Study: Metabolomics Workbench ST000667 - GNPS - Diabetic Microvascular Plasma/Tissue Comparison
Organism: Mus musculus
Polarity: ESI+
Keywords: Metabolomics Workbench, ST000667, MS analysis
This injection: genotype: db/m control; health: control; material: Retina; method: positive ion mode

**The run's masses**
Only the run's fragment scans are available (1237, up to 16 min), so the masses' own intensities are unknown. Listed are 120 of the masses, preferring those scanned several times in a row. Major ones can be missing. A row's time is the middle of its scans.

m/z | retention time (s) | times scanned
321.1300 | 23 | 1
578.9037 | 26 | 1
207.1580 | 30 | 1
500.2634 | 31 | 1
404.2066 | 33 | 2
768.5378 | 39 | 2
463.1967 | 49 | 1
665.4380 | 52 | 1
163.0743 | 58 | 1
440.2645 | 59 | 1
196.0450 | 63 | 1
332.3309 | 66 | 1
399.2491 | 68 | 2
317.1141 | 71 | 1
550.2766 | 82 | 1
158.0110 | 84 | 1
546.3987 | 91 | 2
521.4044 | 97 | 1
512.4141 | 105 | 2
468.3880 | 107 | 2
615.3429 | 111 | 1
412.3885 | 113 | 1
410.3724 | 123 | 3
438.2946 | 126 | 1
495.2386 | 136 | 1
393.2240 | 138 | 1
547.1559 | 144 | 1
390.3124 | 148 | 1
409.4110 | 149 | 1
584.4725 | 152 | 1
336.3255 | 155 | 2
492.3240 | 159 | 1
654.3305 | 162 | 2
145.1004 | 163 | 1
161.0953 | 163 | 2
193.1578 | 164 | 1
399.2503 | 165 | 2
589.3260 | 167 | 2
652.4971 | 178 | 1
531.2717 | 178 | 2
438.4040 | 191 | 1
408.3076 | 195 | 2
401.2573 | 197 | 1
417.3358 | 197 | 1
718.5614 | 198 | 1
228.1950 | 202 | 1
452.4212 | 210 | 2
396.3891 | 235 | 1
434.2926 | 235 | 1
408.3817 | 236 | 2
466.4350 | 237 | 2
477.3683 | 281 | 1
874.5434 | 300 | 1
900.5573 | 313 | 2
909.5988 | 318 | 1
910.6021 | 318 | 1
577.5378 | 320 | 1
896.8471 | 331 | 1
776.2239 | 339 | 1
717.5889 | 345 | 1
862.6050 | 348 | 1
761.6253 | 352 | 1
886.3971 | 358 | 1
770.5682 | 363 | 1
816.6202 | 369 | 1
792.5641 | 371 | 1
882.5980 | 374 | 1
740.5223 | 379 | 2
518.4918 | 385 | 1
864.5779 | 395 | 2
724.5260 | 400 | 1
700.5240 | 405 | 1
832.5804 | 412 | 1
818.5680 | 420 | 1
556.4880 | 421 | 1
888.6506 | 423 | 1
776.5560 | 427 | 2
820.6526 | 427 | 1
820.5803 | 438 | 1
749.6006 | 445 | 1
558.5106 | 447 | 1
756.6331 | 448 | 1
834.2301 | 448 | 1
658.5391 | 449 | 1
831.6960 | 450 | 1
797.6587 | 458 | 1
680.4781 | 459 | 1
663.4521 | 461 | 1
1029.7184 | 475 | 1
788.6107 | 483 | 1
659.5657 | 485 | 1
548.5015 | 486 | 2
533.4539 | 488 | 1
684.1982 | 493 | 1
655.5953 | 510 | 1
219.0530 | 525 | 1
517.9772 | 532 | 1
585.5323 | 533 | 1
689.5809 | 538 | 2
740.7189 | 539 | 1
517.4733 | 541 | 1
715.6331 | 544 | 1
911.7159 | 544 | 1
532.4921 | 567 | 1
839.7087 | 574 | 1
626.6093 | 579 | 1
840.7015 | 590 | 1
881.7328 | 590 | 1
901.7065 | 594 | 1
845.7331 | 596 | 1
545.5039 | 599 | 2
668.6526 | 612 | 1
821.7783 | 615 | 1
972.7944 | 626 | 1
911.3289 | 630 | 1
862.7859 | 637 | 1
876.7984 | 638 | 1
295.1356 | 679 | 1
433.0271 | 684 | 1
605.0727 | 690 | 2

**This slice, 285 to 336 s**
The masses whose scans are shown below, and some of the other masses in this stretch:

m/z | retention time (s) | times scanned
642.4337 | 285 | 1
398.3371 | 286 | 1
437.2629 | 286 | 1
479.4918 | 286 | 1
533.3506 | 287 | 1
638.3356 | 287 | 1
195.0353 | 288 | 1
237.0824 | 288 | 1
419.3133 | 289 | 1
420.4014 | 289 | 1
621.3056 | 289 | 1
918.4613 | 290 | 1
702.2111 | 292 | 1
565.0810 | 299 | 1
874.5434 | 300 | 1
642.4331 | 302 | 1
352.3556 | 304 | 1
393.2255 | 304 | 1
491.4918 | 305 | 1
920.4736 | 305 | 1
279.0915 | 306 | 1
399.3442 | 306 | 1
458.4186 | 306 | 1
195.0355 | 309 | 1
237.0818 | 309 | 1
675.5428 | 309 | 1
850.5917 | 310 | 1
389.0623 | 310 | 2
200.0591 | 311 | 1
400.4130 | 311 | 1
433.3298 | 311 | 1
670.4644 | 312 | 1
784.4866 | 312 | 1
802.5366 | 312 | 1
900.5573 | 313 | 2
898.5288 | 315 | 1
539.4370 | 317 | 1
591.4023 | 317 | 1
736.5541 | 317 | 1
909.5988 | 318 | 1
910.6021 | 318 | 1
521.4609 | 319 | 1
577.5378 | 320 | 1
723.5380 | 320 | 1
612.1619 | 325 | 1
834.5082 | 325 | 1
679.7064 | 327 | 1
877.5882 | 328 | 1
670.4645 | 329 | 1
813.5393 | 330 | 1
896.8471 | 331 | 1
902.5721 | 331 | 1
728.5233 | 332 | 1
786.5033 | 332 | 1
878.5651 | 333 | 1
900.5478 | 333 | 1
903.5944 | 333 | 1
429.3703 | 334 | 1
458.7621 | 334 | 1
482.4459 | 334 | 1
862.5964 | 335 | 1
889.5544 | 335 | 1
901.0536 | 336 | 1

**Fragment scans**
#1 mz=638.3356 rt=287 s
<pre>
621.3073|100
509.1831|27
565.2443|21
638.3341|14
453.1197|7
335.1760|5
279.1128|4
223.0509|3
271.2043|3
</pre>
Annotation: Ion formula probably C33H54NO7P2+. (p = 0.59).
Possible structures for C33H50O7P2 [M+NH4]+ (probability):
  0.39 CC(C)(C)c1ccc(OP2OCC3(CO2)COP(=O)(Oc2ccc(C(C)(C)C)cc2C(C)(C)C)OC3)c(C(C)(C)C)c1
  0.61 none of these
Fragment ions:
  638.3341 C33H54NO7P2+ precursor
  621.3073 C33H51O7P2+
  565.2443 C29H43O7P2+
  509.1831 C25H35O7P2+
  453.1197 C21H27O7P2+

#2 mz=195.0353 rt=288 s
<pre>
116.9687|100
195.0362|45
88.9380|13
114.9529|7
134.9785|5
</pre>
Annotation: Likely inorganic or metal-containing ion. (p = 0.80)

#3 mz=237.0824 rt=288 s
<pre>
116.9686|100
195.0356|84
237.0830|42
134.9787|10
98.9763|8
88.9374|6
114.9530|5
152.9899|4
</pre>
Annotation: Likely inorganic or metal-containing ion. (p = 0.93)

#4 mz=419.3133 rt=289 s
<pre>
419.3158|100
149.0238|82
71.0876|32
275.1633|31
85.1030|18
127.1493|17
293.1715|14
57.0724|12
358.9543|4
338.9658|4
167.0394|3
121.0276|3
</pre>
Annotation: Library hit: Bis(3,5,5-trimethylhexyl) phthalate; C26H42O4; [M+H]+; CC(CCOC(=O)c1ccccc1C(=O)OCCC(C)CC(C)(C)C)CC(C)(C)C. A positional isomer or stereoisomer could give the same spectrum.
Fragment ions:
  419.3158 C26H43O4+ precursor
  275.1633 C17H23O3+
  149.0238 C8H5O3+

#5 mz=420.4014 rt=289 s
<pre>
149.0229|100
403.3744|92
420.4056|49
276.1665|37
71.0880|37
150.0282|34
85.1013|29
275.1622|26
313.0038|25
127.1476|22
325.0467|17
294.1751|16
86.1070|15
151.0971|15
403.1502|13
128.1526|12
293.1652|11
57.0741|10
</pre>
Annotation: Losses from the precursor: NH3 to 403.3744. Fragments with one fitting formula: 127.1476 C9H19+, 85.1013 C6H13+.

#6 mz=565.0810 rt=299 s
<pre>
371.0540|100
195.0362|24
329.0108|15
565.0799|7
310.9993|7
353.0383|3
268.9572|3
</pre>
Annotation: Formula candidates: C16H27N2O16P2+ 0.40.

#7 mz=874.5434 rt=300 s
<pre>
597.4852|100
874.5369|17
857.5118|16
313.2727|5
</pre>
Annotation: Ion C45H81NO13P+, likely [M+NH4]+ of C45H77O13P; structure open. (p = 0.97). Class: Glycerophospholipids.
Fragment ions:
  874.5369 C45H81NO13P+ precursor
  857.5118 C45H78O13P+
  313.2727 C19H37O3+

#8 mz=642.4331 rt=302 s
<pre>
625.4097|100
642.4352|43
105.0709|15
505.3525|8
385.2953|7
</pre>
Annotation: Ion formula probably C38H60NO7+. (p = 0.51).
Possible structures for C38H56O7 [M+NH4]+ (probability):
  0.10 CCCCCCCCCCCCCCCC(=O)OCC(O)C1OC(c2ccc(C)cc2)OC2COC(c3ccc(C)cc3)OC21 (in silico)
  0.90 none of these
Fragment ions:
  642.4352 C38H60NO7+ precursor
  625.4097 C38H57O7+
  505.3525 C30H49O6+
  385.2953 C22H41O5+

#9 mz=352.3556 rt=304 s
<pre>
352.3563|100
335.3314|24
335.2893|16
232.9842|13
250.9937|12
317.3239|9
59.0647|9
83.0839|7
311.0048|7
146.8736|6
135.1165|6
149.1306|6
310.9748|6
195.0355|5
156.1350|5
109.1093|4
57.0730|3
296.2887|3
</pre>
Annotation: Fragments with one fitting formula: 135.1165 C10H15+.

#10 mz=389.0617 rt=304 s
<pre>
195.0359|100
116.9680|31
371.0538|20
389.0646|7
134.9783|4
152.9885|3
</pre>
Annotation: Possibly a dimer of the ion at 195.0359.

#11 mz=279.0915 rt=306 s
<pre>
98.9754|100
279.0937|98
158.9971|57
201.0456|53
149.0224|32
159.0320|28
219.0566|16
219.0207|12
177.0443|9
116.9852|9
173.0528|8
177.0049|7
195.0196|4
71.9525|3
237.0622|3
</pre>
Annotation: Composition C18H16OP+; not identified further. Much of the strong signal is not assigned to this ion.

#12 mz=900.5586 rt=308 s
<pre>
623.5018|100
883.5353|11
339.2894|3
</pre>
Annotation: Ion C47H83NO13P+, likely [M+NH4]+ of C47H79O13P; structure open. (p = 0.97). Class: Glycerophospholipids.
Fragment ions:
  883.5353 C47H80O13P+

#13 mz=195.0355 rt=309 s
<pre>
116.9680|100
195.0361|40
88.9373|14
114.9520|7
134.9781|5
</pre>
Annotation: Likely inorganic or metal-containing ion. (p = 0.80)

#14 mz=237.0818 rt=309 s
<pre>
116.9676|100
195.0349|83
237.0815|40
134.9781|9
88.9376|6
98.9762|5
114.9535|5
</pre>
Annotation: Likely inorganic or metal-containing ion. (p = 0.93)

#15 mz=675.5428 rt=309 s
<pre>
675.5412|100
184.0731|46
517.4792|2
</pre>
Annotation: Lipid: SM 32:1;O2 (C37H75N2O6P, [M+H]+).
Fragment ions:
  675.5412 C37H76N2O6P+ precursor
  184.0731 C5H15NO4P+

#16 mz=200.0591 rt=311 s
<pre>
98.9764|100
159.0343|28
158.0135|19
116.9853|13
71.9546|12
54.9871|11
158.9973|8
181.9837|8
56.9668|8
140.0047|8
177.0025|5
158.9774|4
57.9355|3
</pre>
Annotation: Likely calcium adduct ion: CaC7H14NO3+. (p = 0.58)

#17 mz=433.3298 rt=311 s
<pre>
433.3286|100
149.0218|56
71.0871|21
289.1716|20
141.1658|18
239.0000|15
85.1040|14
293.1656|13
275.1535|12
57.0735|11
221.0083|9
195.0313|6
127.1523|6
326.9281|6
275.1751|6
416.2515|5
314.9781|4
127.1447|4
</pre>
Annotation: Ion formula probably C27H45O4+. This spectrum alone may not be enough to confirm it. Much of the strong signal is not assigned to this ion.

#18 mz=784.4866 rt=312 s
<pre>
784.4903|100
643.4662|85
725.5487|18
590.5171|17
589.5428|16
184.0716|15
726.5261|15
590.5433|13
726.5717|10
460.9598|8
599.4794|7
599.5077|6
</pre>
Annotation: Ion formula probably C43H72NNaO8P+.

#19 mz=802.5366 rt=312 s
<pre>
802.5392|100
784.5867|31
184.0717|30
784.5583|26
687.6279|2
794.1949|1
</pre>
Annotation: PC 38:8, C46H76NO8P, [M+H]+; phosphatidylcholine by its class-specific fragments.
Fragment ions:
  802.5392 C46H77NO8P+ precursor

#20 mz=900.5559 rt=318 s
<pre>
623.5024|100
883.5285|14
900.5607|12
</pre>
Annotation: Ion C47H83NO13P+, likely [M+NH4]+ of C47H79O13P; structure open. (p = 1.00). Class: Glycerophospholipids.
Fragment ions:
  900.5607 C47H83NO13P+ precursor
  883.5285 C47H80O13P+

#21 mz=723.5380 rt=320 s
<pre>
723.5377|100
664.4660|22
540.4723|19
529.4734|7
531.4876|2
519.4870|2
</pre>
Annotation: Ion C39H77N2NaO6P+, likely [M+Na]+ of C39H77N2O6P; structure open. (p = 0.85). Class: Sphingolipids.
Fragment ions:
  723.5377 C39H77N2NaO6P+ precursor
  664.4660 C36H68NNaO6P+
  540.4723 C34H63NNaO2+

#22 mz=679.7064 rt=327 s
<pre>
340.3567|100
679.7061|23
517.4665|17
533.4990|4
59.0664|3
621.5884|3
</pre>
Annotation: Possibly a dimer of the ion at 340.3567. Formula candidates: C44H91N2O2+ 0.41.

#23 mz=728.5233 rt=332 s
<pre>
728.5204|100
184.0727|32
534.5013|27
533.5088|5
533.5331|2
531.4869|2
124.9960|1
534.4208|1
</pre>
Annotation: Fragments are those of a phosphatidylcholine. Mass fits PC 32:3, C40H74NO8P, as [M+H]+.
Fragment ions:
  728.5204 C40H75NO8P+ precursor
  533.5088 C39H65+
  531.4869 C32H68O3P+
  184.0727 C5H15NO4P+

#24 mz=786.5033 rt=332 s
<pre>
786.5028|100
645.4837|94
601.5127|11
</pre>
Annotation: [M+H]+ of PE 40:9, C45H72NO8P (rule-based lipid annotation). Only the total of carbons and double bonds is known.

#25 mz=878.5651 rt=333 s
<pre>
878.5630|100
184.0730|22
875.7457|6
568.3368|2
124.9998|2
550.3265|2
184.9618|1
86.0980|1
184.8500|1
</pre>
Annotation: [M+H]+ of PC 44:12, C52H80NO8P (rule-based lipid annotation).
Fragment ions:
  878.5630 C52H81NO8P+ precursor
  568.3368 C30H51NO7P+
  550.3265 C30H49NO6P+
  184.0730 C5H15NO4P+
  124.9998 C2H6O4P+

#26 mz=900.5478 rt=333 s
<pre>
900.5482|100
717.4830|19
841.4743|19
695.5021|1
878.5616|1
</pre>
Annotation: Elutes with scan 25, and the two masses fit one molecule, C52H80NO8P, as [M+H]+ there and [M+Na]+ here. Likely the lipid PC 44:12 (C52H80NO8P, [M+Na]+). This ion alone may not settle the call. (p = 0.85).
Fragment ions:
  900.5482 C52H80NNaO8P+ precursor
  841.4743 C49H71NaO8P+

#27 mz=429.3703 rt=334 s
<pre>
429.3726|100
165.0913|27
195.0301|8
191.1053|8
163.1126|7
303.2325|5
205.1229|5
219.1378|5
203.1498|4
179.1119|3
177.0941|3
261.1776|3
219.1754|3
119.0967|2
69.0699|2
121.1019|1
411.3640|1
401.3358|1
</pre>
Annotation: Fragments with one fitting formula: 121.1019 C9H13+, 69.0699 C5H9+. Formula candidates: C29H49O2+ 0.48.

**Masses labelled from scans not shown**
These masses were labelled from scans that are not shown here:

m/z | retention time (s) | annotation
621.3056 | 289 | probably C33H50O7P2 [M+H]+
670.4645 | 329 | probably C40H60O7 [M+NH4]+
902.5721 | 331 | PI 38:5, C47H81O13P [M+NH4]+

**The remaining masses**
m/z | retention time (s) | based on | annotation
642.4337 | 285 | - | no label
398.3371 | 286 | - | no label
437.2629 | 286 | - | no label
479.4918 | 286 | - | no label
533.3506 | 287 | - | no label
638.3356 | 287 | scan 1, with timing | probably [M+NH4]+ of the molecule that gives 621.3056 (C33H50O7P2)
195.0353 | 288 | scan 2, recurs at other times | probably an inorganic or metal-containing ion (perhaps background, or a peak's tail)
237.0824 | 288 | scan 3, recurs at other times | probably an inorganic or metal-containing ion (perhaps background, or a peak's tail)
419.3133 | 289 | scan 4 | putatively Bis(3,5,5-trimethylhexyl) phthalate or an isomer, C26H42O4 [M+H]+, usually a lab contaminant
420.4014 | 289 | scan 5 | no label
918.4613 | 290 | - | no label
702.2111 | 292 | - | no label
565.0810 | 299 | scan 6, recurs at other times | no label (perhaps background, or a peak's tail)
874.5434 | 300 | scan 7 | probably C45H77O13P [M+NH4]+
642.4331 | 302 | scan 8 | tentatively C38H60NO7+
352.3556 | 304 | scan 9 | no label
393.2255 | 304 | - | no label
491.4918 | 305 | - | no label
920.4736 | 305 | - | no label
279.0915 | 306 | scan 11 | probably C18H16OP+ (the spectrum may be mixed)
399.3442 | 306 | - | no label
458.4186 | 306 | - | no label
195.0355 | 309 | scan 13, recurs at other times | probably an inorganic or metal-containing ion (perhaps background, or a peak's tail)
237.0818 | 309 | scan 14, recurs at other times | probably an inorganic or metal-containing ion (perhaps background, or a peak's tail)
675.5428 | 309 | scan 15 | SM 32:1;O2, C37H75N2O6P [M+H]+
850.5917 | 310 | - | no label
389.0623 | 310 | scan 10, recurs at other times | no label (perhaps background, or a peak's tail)
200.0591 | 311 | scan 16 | probably a calcium adduct ion
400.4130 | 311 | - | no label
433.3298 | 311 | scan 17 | tentatively C27H45O4+ (the spectrum may be mixed)
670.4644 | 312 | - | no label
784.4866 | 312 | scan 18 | tentatively C43H72NNaO8P+
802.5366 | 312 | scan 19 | PC 38:8, C46H76NO8P [M+H]+
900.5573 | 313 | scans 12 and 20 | probably C47H79O13P [M+NH4]+
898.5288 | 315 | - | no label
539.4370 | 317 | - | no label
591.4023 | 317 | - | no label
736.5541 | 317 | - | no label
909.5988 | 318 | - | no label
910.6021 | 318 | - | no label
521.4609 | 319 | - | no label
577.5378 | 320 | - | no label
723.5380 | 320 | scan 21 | probably C39H77N2O6P [M+Na]+
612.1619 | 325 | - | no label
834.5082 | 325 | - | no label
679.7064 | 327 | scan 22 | no label
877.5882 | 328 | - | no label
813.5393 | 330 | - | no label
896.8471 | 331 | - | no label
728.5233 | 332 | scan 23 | PC 32:3, C40H74NO8P [M+H]+
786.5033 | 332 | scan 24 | PE 40:9, C45H72NO8P [M+H]+
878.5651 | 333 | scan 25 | PC 44:12, C52H80NO8P [M+H]+
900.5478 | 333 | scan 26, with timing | probably [M+Na]+ of the molecule that gives 878.5651 (PC 44:12)
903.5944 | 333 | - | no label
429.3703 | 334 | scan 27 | no label
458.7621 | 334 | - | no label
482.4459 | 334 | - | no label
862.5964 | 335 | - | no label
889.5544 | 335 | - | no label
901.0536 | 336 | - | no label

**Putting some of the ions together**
- At 289 s, 2 masses probably come from one molecule, C33H50O7P2: 621.3056 [M+H]+ and 638.3356 [M+NH4]+.
- At 333 s, 2 masses probably come from one molecule, PC 44:12 (C52H80NO8P): 878.5651 [M+H]+ and 900.5478 [M+Na]+.